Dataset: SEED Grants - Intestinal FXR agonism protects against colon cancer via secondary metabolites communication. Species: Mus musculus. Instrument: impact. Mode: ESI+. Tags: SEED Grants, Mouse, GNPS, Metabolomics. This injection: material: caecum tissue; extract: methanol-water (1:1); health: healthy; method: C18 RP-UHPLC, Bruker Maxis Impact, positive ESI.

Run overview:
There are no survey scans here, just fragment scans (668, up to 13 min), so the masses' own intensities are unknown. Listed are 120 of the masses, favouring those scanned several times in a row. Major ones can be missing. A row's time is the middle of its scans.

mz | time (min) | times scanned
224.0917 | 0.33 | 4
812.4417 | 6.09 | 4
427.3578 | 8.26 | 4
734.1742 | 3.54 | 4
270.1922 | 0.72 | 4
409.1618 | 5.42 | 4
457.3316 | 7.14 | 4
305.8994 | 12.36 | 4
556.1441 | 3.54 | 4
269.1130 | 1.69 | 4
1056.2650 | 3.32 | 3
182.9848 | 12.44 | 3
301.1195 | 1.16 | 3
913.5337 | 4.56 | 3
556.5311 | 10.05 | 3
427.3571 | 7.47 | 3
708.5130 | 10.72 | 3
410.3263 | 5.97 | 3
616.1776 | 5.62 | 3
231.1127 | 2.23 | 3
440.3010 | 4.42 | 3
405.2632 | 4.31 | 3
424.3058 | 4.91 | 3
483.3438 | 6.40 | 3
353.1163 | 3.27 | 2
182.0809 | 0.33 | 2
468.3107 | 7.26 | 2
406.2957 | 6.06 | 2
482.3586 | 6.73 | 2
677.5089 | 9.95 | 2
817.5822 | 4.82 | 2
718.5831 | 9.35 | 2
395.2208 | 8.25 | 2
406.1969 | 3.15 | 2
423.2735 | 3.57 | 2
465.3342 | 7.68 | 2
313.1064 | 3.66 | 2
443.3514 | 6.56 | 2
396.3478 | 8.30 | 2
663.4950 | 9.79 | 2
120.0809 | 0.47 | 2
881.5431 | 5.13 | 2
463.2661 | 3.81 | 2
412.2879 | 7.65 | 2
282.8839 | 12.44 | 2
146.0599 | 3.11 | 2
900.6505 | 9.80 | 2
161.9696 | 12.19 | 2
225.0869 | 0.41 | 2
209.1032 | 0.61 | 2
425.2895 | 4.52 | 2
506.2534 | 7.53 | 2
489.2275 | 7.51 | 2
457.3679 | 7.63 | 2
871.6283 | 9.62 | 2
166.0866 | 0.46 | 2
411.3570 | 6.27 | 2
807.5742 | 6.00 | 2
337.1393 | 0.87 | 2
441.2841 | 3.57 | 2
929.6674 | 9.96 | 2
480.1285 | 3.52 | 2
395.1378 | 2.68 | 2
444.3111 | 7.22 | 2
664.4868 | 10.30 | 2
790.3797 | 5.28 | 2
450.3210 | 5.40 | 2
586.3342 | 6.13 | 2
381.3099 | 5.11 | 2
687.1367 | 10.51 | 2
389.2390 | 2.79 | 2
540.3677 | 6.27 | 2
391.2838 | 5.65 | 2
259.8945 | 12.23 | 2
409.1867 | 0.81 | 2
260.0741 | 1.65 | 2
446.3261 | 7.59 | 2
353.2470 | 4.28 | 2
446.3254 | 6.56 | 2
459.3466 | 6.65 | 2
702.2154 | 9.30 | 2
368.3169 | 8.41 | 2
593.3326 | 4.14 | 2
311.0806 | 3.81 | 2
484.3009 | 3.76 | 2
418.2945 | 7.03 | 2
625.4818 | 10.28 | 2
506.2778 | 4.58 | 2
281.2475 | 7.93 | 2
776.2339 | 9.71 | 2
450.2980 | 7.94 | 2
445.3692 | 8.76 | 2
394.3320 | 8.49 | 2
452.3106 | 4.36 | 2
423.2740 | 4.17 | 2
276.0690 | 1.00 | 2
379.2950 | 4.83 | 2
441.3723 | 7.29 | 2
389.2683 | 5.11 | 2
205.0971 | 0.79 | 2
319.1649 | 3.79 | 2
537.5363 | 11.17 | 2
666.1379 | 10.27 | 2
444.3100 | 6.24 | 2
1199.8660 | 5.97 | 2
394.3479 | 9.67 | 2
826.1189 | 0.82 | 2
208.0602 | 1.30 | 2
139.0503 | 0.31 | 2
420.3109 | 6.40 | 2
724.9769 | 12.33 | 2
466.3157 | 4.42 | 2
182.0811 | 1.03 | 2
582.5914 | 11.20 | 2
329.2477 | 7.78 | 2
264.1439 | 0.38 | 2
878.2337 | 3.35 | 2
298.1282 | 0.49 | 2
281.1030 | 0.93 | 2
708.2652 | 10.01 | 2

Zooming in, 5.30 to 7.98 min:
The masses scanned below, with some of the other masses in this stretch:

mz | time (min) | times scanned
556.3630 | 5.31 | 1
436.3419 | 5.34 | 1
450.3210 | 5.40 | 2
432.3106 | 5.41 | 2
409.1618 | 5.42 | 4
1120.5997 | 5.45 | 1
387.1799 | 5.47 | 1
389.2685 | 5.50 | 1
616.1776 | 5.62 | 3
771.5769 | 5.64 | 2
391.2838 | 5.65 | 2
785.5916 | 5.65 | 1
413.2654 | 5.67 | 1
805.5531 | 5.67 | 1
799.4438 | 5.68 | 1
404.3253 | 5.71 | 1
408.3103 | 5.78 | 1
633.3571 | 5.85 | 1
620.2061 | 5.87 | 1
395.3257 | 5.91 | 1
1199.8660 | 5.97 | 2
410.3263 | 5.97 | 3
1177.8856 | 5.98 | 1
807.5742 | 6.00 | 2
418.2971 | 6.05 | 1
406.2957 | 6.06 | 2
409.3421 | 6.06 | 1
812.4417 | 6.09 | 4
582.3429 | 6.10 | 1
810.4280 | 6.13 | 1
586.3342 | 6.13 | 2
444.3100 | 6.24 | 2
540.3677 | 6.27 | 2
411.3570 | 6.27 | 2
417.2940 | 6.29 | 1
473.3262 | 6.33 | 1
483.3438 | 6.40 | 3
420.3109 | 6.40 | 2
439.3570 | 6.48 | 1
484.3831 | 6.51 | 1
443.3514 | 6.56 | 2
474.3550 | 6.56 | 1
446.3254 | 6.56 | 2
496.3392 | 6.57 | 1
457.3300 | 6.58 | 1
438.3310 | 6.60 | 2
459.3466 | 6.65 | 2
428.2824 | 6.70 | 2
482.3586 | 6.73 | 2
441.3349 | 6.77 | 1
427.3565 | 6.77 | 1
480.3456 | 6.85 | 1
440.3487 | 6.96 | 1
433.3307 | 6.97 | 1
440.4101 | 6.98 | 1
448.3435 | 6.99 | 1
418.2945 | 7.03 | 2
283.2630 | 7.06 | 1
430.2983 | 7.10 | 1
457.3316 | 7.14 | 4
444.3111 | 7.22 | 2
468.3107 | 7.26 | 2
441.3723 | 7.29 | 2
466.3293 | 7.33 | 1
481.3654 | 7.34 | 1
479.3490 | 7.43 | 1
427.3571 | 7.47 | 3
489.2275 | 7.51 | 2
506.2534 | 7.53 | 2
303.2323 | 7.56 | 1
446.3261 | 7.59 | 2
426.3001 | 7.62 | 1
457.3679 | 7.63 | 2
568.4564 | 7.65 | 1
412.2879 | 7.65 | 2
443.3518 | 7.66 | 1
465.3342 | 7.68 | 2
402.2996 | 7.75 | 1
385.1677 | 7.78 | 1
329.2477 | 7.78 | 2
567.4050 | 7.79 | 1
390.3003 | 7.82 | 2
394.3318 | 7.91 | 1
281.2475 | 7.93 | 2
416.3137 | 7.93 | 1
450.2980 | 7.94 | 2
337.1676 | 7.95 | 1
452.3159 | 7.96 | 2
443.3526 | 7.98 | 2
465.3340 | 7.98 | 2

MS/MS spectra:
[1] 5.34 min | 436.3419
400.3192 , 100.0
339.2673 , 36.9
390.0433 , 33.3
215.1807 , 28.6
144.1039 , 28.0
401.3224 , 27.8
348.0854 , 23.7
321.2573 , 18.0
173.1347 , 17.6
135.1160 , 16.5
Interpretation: Composition C26H46NO4+; not identified further. A better scan would help confirm this.

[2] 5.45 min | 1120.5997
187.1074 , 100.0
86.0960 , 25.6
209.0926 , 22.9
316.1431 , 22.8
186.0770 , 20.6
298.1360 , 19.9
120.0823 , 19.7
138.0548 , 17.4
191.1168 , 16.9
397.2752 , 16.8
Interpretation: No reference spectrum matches. No confident formula. Low-mass fragments fit 138.0548 C7H8NO2+, 86.0960 C5H12N+. Possible markers: 86.0960 (leucine or isoleucine immonium).

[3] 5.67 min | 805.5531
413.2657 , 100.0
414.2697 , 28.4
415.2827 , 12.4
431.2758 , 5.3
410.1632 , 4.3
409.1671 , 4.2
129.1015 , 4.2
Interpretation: Ion formula probably C48H76NaO8+. The selected precursor is its M+2 isotope peak.

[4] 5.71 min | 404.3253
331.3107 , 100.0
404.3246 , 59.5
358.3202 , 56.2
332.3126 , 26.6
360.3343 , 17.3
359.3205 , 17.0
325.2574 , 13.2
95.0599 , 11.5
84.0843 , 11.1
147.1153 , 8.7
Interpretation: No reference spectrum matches. No confident formula. Neutral losses: CH2O2 to 358.3202. Low-mass fragments fit 95.0599 C5H7N2+.

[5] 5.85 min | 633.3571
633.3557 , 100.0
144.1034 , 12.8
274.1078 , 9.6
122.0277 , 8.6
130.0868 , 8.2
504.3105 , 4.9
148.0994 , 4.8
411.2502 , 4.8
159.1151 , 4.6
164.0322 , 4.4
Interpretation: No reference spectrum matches. No confident formula. Low-mass fragments fit 130.0868 C6H12NO2+.

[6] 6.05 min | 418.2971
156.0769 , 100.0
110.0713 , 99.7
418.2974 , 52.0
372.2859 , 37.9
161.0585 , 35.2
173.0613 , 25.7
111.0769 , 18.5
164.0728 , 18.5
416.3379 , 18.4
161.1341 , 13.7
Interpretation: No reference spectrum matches. No confident formula. Low-mass fragments fit 156.0769 C6H10N3O2+, 110.0713 C5H8N3+. Possible markers: 110.0713 (histidine immonium).

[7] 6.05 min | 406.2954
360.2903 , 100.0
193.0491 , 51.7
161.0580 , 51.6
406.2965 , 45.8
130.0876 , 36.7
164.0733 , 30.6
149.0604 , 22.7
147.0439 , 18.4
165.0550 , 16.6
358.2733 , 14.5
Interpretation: Ion formula probably C24H40NO4+. A better scan would help confirm this.
Peaks: 147.0439 C9H7O2+; 149.0604 C9H9O2+; 165.0550 C9H9O3+; 193.0491 C10H9O4+; 358.2733 C23H36NO2+ loss of CH4O2; 360.2903 C23H38NO2+ loss of CH2O2; 406.2965 C24H40NO4+ (precursor)

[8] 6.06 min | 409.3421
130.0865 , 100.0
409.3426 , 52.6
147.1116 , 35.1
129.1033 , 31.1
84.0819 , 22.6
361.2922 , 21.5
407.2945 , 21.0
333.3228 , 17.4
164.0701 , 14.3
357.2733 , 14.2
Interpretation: Likely the lipid FA 18:2 amide of lysine (C24H44N2O3, [M+H]+).

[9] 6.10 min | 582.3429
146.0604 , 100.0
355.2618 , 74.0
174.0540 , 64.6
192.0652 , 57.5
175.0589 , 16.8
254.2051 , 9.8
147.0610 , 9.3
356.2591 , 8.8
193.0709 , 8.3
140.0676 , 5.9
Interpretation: C34H48NO7+; most likely C34H47NO7 as [M+H]+. No structure assigned. A better scan would help confirm this.
Peaks: 146.0604 C9H8NO+; 174.0540 C10H8NO2+; 192.0652 C10H10NO3+; 355.2618 C24H35O2+; 356.2591 C23H34NO2+
Candidates for C34H47NO7 [M+H]+, with the chance of each: CC(CCC(=O)O)C1CCC2C3C(O)CC4CC(OC(=O)CC5C(=O)Nc6ccccc65)CCC4(C)C3CC(O)C12C (in silico) (0.15); none of these (0.85)

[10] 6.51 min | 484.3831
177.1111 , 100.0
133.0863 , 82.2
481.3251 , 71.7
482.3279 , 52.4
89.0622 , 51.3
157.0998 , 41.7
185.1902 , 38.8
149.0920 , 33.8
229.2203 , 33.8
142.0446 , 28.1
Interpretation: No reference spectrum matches. No confident formula. Low-mass fragments fit 149.0920 C5H13N2O3+, 133.0863 C6H13O3+. Possible markers: 133.0863 (polyethylene glycol unit).

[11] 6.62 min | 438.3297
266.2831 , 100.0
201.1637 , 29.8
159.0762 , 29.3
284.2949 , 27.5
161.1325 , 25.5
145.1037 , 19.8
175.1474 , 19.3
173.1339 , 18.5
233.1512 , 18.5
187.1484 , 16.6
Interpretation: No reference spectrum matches. No confident formula. Low-mass fragments fit 161.1325 C12H17+, 159.0762 C6H11N2O3+.

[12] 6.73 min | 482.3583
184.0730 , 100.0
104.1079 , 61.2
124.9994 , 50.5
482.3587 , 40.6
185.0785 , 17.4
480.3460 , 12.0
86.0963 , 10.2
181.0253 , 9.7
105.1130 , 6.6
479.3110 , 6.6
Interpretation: Likely the lipid LPC O-16:0 (C24H52NO6P, [M+H]+). A better scan would help confirm this.
Peaks: 86.0963 C5H12N+; 104.1079 C5H14NO+; 124.9994 C2H6O4P+; 181.0253 C5H10O5P+; 184.0730 C5H15NO4P+; 482.3587 C24H53NO6P+ (precursor)

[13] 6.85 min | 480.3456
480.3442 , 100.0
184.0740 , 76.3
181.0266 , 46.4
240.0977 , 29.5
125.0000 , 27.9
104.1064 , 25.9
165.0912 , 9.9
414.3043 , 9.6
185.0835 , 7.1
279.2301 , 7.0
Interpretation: C24H51NO6P+; most likely C24H50NO6P as [M+H]+. No structure assigned. Class: Glycerophospholipids.
Peaks: 104.1064 C5H14NO+; 125.0000 C2H6O4P+; 165.0912 C10H13O2+; 181.0266 C5H10O5P+; 184.0740 C5H15NO4P+; 480.3442 C24H51NO6P+ (precursor)

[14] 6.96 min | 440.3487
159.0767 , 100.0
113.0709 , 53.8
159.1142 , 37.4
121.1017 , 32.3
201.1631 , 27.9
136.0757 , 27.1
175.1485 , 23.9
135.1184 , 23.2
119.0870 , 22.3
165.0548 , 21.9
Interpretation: C24H46N3O4+; most likely C24H45N3O4 as [M+H]+. No structure assigned.
Peaks: 113.0709 C5H9N2O+; 121.1017 C9H13+; 136.0757 C8H10NO+; 159.0767 C6H11N2O3+; 165.0548 C9H9O3+; 175.1485 C13H19+; 201.1631 C15H21+

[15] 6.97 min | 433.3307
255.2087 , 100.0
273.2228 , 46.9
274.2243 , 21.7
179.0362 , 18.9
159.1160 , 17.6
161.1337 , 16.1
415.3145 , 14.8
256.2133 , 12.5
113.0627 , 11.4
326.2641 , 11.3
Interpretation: Composition C27H45O4+; not identified further.

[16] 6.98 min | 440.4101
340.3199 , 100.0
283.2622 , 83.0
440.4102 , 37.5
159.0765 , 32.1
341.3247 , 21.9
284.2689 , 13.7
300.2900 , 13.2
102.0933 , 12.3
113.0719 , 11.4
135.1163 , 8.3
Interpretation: Ion formula probably C27H54NO3+.
Peaks: 135.1163 C10H15+; 283.2622 C18H35O2+; 300.2900 C18H38NO2+; 340.3199 C21H42NO2+; 440.4102 C27H54NO3+ (precursor)

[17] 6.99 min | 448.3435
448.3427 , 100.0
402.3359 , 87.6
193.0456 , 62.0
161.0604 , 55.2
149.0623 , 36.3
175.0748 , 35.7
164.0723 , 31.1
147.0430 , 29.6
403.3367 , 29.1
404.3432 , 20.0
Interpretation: Ion formula probably C27H46NO4+. A better scan would help confirm this.

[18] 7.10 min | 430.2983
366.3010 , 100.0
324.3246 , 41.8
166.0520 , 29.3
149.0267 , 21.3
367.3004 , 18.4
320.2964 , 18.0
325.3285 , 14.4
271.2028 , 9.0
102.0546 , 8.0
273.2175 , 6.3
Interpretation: C23H44NO4S+; most likely C23H43NO4S as [M+H]+. No structure assigned.

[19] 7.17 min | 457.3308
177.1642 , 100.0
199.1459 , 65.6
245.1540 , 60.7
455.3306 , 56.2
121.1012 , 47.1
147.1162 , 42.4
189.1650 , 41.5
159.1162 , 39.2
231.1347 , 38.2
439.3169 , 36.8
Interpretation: C29H45O4+; most likely C29H44O4 as [M+H]+. No structure assigned.
Peaks: 121.1012 C9H13+; 147.1162 C11H15+; 159.1162 C12H15+; 177.1642 C13H21+; 245.1540 C16H21O2+

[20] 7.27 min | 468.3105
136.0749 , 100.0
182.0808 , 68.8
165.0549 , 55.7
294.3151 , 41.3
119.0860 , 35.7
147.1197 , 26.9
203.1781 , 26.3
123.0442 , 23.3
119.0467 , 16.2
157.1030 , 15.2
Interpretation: Composition C29H42NO4+; not identified further. A better scan would help confirm this.

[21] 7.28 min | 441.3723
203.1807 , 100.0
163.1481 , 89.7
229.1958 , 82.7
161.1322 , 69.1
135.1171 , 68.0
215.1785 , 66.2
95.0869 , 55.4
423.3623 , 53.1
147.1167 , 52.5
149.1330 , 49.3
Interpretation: Composition C30H49O2+; not identified further. Class: Prenol lipids.
Peaks: 135.1171 C10H15+; 147.1167 C11H15+; 149.1330 C11H17+; 161.1322 C12H17+; 163.1481 C12H19+; 215.1785 C16H23+; 229.1958 C17H25+; 423.3623 C30H47O+ loss of H2O

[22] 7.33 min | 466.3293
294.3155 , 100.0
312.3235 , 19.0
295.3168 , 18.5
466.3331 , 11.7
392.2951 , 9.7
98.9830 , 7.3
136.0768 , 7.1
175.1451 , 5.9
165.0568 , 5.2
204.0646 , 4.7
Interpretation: Likely the lipid LPE O-18:1 (C23H48NO6P, [M+H]+).
Peaks: 294.3155 C20H40N+; 466.3331 C23H49NO6P+ (precursor)

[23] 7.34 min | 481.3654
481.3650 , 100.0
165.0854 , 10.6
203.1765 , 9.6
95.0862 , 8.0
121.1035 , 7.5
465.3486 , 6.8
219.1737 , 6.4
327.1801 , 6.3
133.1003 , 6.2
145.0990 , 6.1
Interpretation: Composition C30H50NaO3+; not identified further. A better scan would help confirm this.

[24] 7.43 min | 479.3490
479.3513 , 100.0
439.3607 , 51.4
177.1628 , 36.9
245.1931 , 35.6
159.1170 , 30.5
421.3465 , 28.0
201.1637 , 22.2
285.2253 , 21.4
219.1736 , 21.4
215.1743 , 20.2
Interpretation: Ion formula probably C30H48NaO3+. A better scan would help confirm this.
Peaks: 159.1170 C12H15+; 177.1628 C13H21+; 201.1637 C15H21+; 219.1736 C15H23O+; 421.3465 C30H45O+; 479.3513 C30H48NaO3+ (precursor)

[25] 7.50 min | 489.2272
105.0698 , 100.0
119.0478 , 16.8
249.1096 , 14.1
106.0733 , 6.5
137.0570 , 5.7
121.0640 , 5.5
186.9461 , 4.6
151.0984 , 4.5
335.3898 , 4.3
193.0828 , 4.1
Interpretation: Ion formula probably C30H33O6+. This ion alone may not settle the call.
Peaks: 105.0698 C8H9+; 121.0640 C8H9O+

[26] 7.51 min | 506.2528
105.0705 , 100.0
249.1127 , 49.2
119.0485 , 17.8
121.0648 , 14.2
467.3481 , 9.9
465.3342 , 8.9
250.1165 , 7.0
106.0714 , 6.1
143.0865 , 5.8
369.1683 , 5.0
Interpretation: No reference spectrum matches. No confident formula. Low-mass fragments fit 121.0648 C8H9O+, 105.0705 C8H9+.

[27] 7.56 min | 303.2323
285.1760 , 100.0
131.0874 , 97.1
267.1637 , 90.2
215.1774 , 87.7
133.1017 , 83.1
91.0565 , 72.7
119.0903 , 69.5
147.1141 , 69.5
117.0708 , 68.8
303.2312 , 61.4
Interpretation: Composition C20H31O2+; not identified further. A better scan would help confirm this.

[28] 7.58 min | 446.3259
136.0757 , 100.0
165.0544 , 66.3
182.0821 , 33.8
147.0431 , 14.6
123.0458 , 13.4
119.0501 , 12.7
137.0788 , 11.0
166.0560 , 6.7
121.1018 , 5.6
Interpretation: Composition C27H44NO4+; not identified further. A better scan would help confirm this.
Peaks: 119.0501 C8H7O+; 121.1018 C9H13+; 136.0757 C8H10NO+; 165.0544 C9H9O3+; 182.0821 C9H12NO3+

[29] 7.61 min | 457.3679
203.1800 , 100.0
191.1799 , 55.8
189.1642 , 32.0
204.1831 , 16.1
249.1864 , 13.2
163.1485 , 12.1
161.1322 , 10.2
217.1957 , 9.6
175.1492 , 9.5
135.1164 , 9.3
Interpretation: [M+H]+ of C30H48O3; a weak lead is Oleanolic acid, CC1(C)CCC2(C(=O)O)CCC3(C)C(=CCC4C5(C)CCC(O)C(C)(C)C5CCC43C)C2C1 or something close to it. Class: Prenol lipids.
Peaks: 135.1164 C10H15+; 161.1322 C12H17+; 163.1485 C12H19+; 189.1642 C14H21+; 191.1799 C14H23+; 203.1800 C15H23+; 217.1957 C16H25+
Candidates for C30H48O3 [M+H]+, with the chance of each: Oleanolic acid, CC1(C)CCC2(C(=O)O)CCC3(C)C(=CCC4C5(C)CCC(O)C(C)(C)C5CCC43C)C2C1 (0.21); Ursolic acid, CC1CCC2(C(=O)O)CCC3(C)C(=CCC4C5(C)CCC(O)C(C)(C)C5CCC43C)C2C1C (0.12); Katonic acid, CC1(C(=O)O)CCC2(C)CCC3(C)C(=CCC4C5(C)CCC(O)C(C)(C)C5CCC43C)C2C1 (0.07); Ursolic acid (Malol), CC1CC(C(=O)O)C2CCC3(C)C(=CCC4C5(C)CCC(O)C(C)(C)C5CCC43C)C2C1C (0.05); Oleanolic Acid (Caryophyllin), CC1(C)CC(C(=O)O)C2CCC3(C)C(=CCC4C5(C)CCC(O)C(C)(C)C5CCC43C)C2C1 (0.05); none of these (0.50)

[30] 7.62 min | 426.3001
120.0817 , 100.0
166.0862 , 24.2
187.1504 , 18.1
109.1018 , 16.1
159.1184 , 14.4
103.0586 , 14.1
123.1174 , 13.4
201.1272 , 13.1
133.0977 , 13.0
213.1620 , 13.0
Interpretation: Likely the lipid FA 18:3 amide of phenylalanine (C27H39NO3, [M+H]+).
Peaks: 109.1018 C8H13+; 120.0817 C8H10N+; 123.1174 C9H15+; 166.0862 C9H12NO2+; 201.1272 C14H17O+

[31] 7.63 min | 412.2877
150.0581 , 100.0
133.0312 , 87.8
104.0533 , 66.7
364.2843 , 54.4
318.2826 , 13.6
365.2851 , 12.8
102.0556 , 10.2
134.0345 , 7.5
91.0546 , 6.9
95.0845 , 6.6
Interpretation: A weak lead: FA 18:2 amide of methionine, C23H41NO3S, [M+H]+.
Peaks: 91.0546 C7H7+; 102.0556 C4H8NO2+; 104.0533 C4H10NS+; 133.0312 C5H9O2S+; 150.0581 C5H12NO2S+; 364.2843 C22H38NO3+ loss of CH4S

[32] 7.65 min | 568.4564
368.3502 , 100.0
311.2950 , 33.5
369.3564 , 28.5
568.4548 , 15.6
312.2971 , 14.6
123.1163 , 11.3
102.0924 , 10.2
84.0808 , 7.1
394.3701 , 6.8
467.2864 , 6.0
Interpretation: Ion formula probably C33H62NO6+. A better scan would help confirm this.

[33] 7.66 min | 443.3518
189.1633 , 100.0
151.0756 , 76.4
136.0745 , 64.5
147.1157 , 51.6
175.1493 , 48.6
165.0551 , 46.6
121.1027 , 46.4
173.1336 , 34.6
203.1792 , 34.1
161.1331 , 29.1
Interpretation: C29H47O3+; most likely C29H46O3 as [M+H]+. No structure assigned.

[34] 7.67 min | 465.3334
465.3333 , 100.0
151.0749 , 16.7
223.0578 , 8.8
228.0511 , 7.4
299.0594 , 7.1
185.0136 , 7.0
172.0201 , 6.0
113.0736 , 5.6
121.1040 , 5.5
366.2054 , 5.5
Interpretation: Elutes with scan 33, and together they fit one molecule, C29H46O3, as [M+H]+ there and [M+Na]+ here. So this ion is probably C29H46NaO3+.

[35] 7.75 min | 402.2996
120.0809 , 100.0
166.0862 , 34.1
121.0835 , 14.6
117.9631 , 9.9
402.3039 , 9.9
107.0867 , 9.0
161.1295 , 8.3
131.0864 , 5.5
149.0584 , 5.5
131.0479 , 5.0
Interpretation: Likely the lipid FA 16:1 amide of phenylalanine (C25H39NO3, [M+H]+).
Peaks: 120.0809 C8H10N+; 131.0864 C10H11+; 166.0862 C9H12NO2+; 402.3039 C25H40NO3+ (precursor)

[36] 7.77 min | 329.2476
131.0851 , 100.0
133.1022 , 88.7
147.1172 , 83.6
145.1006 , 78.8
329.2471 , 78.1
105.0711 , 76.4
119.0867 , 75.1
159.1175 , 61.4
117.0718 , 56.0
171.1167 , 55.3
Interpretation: Composition C22H33O2+; not identified further.

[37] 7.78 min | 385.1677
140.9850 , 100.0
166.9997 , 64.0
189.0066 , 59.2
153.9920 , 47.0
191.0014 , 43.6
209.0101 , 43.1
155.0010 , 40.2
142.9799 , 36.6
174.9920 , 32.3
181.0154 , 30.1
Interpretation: Likely metal adduct ion.

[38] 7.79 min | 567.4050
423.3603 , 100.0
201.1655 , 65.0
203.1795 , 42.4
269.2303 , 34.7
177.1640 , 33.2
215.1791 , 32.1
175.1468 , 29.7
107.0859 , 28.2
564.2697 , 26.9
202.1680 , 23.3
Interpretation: Ion formula probably C36H55O5+. A better scan would help confirm this.

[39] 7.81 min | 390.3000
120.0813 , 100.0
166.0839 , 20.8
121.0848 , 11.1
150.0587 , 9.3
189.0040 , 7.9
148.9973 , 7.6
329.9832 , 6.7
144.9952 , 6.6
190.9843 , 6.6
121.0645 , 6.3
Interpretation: Likely Phe-C15:0, CCCCCCCCCCCCCCC(=O)NC(Cc1ccccc1)C(=O)O or a close isomer (C24H39NO3, [M+H]+).
Peaks: 120.0813 C8H10N+; 121.0645 C8H9O+
Candidates for C24H39NO3 [M+H]+, with the chance of each: Phe-C15:0, CCCCCCCCCCCCCCC(=O)NC(Cc1ccccc1)C(=O)O (0.13); methyl 3-phenyl-2-(tetradecanoylamino)propanoate, CCCCCCCCCCCCCC(=O)NC(Cc1ccccc1)C(=O)OC (0.06); none of these (0.81)

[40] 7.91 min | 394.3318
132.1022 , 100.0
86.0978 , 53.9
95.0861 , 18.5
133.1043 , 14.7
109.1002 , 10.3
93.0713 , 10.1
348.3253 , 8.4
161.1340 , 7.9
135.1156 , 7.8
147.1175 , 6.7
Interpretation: Likely the lipid FA 18:2 amide of leucine (C24H43NO3, [M+H]+). A better scan would help confirm this.
Peaks: 95.0861 C7H11+; 109.1002 C8H13+; 132.1022 C6H14NO2+; 147.1175 C11H15+; 348.3253 C23H42NO+ loss of CH2O2

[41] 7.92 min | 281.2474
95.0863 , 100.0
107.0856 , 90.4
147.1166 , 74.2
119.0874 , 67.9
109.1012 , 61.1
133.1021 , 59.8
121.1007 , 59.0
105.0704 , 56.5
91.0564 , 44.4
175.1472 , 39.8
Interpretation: Composition C18H33O2+; not identified further. A better scan would help confirm this.
Peaks: 95.0863 C7H11+; 105.0704 C8H9+; 107.0856 C8H11+; 109.1012 C8H13+; 121.1007 C9H13+; 133.1021 C10H13+; 147.1166 C11H15+

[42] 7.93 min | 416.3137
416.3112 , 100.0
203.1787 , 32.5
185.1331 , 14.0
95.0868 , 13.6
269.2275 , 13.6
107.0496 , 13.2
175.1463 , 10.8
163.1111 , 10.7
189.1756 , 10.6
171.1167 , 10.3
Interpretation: Elutes with scan 40, and together they fit one molecule, C24H43NO3, as [M+H]+ there and [M+Na]+ here. A weak lead: FA 18:2 amide of leucine, C24H43NO3, [M+Na]+. This ion alone may not settle the call.
Peaks: 107.0496 C7H7O+; 163.1111 C11H15O+; 171.1167 C13H15+; 185.1331 C14H17+; 203.1787 C15H23+; 416.3112 C24H43NNaO3+ (precursor)

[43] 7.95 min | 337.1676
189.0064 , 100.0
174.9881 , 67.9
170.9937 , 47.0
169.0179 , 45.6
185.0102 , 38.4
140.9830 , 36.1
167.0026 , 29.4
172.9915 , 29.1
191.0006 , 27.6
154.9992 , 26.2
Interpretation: Likely metal adduct ion.

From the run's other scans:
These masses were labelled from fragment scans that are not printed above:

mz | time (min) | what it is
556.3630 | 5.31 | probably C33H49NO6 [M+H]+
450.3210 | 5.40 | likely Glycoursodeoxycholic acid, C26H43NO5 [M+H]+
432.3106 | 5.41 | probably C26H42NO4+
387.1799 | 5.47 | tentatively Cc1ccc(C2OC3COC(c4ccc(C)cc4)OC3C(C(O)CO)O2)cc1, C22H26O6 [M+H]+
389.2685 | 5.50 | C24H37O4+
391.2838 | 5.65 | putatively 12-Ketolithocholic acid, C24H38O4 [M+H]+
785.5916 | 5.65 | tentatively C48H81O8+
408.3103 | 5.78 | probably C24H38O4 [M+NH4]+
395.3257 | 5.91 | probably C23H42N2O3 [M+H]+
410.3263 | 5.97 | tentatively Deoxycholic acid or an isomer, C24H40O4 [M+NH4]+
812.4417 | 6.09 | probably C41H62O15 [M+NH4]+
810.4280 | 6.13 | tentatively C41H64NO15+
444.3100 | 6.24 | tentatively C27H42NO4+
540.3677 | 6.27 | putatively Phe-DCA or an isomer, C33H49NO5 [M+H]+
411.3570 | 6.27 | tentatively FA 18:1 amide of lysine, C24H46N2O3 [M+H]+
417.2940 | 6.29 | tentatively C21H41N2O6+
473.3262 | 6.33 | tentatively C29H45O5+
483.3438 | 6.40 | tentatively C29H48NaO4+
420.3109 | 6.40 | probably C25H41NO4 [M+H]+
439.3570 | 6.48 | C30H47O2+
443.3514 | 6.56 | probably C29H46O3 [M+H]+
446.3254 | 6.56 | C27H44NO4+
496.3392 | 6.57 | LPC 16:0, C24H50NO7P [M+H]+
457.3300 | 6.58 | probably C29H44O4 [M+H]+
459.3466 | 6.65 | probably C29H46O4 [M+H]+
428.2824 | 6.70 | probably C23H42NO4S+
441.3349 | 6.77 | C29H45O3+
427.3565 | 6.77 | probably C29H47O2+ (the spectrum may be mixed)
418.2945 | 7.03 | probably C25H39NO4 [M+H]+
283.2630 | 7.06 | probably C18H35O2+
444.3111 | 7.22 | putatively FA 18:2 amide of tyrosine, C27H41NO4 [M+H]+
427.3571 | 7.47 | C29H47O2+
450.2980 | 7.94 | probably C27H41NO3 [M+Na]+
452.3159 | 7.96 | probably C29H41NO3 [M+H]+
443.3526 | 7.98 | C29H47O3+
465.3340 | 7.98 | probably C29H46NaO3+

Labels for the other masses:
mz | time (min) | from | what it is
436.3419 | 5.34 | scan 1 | probably C26H46NO4+
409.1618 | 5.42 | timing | probably [M+Na]+ of the molecule that gives 387.1799 (C22H26O6)
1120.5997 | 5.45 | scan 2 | unknown
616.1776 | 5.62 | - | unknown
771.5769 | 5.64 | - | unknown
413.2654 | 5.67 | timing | probably [M+Na]+ of the molecule that gives 391.2838 (putatively 12-Ketolithocholic acid)
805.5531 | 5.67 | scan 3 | perhaps an isotope peak of C48H76NaO8+
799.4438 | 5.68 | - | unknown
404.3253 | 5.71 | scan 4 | unknown
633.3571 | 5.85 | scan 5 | unknown
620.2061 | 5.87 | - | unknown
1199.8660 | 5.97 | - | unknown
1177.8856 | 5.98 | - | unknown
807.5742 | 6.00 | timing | probably [2M+Na]+ of the molecule that gives 410.3263 (tentatively Deoxycholic acid or an isomer)
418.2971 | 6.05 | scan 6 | unknown
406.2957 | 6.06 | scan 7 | tentatively C24H40NO4+
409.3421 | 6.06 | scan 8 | likely FA 18:2 amide of lysine, C24H44N2O3 [M+H]+
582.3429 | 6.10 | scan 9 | probably C34H47NO7 [M+H]+
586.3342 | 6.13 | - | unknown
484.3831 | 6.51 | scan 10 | unknown
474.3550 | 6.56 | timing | probably [M+NH4]+ of the molecule that gives 457.3300 (C29H44O4)
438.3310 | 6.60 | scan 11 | unknown
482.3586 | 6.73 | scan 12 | likely LPC O-16:0, C24H52NO6P [M+H]+
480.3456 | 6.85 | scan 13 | probably C24H50NO6P [M+H]+
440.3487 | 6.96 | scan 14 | probably C24H45N3O4 [M+H]+
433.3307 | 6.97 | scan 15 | probably C27H45O4+
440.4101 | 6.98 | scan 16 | tentatively C27H54NO3+
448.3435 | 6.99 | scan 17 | tentatively C27H46NO4+
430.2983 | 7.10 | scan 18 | probably C23H43NO4S [M+H]+
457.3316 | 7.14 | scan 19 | probably C29H44O4 [M+H]+
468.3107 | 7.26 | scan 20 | probably C29H42NO4+
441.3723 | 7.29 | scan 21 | C30H49O2+
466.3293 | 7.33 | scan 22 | likely LPE O-18:1, C23H48NO6P [M+H]+
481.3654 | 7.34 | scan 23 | probably C30H50NaO3+
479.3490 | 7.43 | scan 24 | tentatively C30H48NaO3+
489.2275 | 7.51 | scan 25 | tentatively C30H33O6+
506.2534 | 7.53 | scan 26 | unknown
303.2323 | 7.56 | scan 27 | probably C20H31O2+
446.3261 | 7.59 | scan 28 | probably C27H44NO4+
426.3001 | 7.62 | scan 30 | likely FA 18:3 amide of phenylalanine, C27H39NO3 [M+H]+
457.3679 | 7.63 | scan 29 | tentatively Oleanolic acid or an isomer, C30H48O3 [M+H]+
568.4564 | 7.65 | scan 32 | tentatively C33H62NO6+
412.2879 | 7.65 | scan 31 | tentatively FA 18:2 amide of methionine, C23H41NO3S [M+H]+
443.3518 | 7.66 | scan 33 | probably C29H46O3 [M+H]+
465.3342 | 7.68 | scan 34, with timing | probably [M+Na]+ of the molecule that gives 443.3518 (C29H46O3)
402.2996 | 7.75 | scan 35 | likely FA 16:1 amide of phenylalanine, C25H39NO3 [M+H]+
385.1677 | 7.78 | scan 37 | probably a metal adduct ion
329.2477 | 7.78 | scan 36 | probably C22H33O2+
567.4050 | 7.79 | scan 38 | tentatively C36H55O5+
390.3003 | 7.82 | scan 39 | likely Phe-C15:0 or an isomer, C24H39NO3 [M+H]+
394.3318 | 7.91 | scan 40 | likely FA 18:2 amide of leucine, C24H43NO3 [M+H]+
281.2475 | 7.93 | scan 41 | probably C18H33O2+
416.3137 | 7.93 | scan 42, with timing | probably [M+Na]+ of the molecule that gives 394.3318 (likely FA 18:2 amide of leucine)
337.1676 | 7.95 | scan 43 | probably a metal adduct ion

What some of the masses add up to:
- At 5.47 min, 2 masses probably come from one molecule, tentatively Cc1ccc(C2OC3COC(c4ccc(C)cc4)OC3C(C(O)CO)O2)cc1 (C22H26O6): 387.1799 [M+H]+ and 409.1618 [M+Na]+.
- At 5.65 min, 2 masses probably come from one molecule, putatively 12-Ketolithocholic acid (C24H38O4): 391.2838 [M+H]+ and 413.2654 [M+Na]+.
- At 5.97 min, 2 masses probably come from one molecule, tentatively Deoxycholic acid or an isomer (C24H40O4): 410.3263 [M+NH4]+ and 807.5742 [2M+Na]+.
- At 6.58 min, 2 masses probably come from one molecule, C29H44O4: 457.3300 [M+H]+ and 474.3550 [M+NH4]+.
- At 7.66 min, 2 masses probably come from one molecule, C29H46O3: 443.3518 [M+H]+ and 465.3342 [M+Na]+.
- At 7.91 min, 2 masses probably come from one molecule, likely FA 18:2 amide of leucine (C24H43NO3): 394.3318 [M+H]+ and 416.3137 [M+Na]+.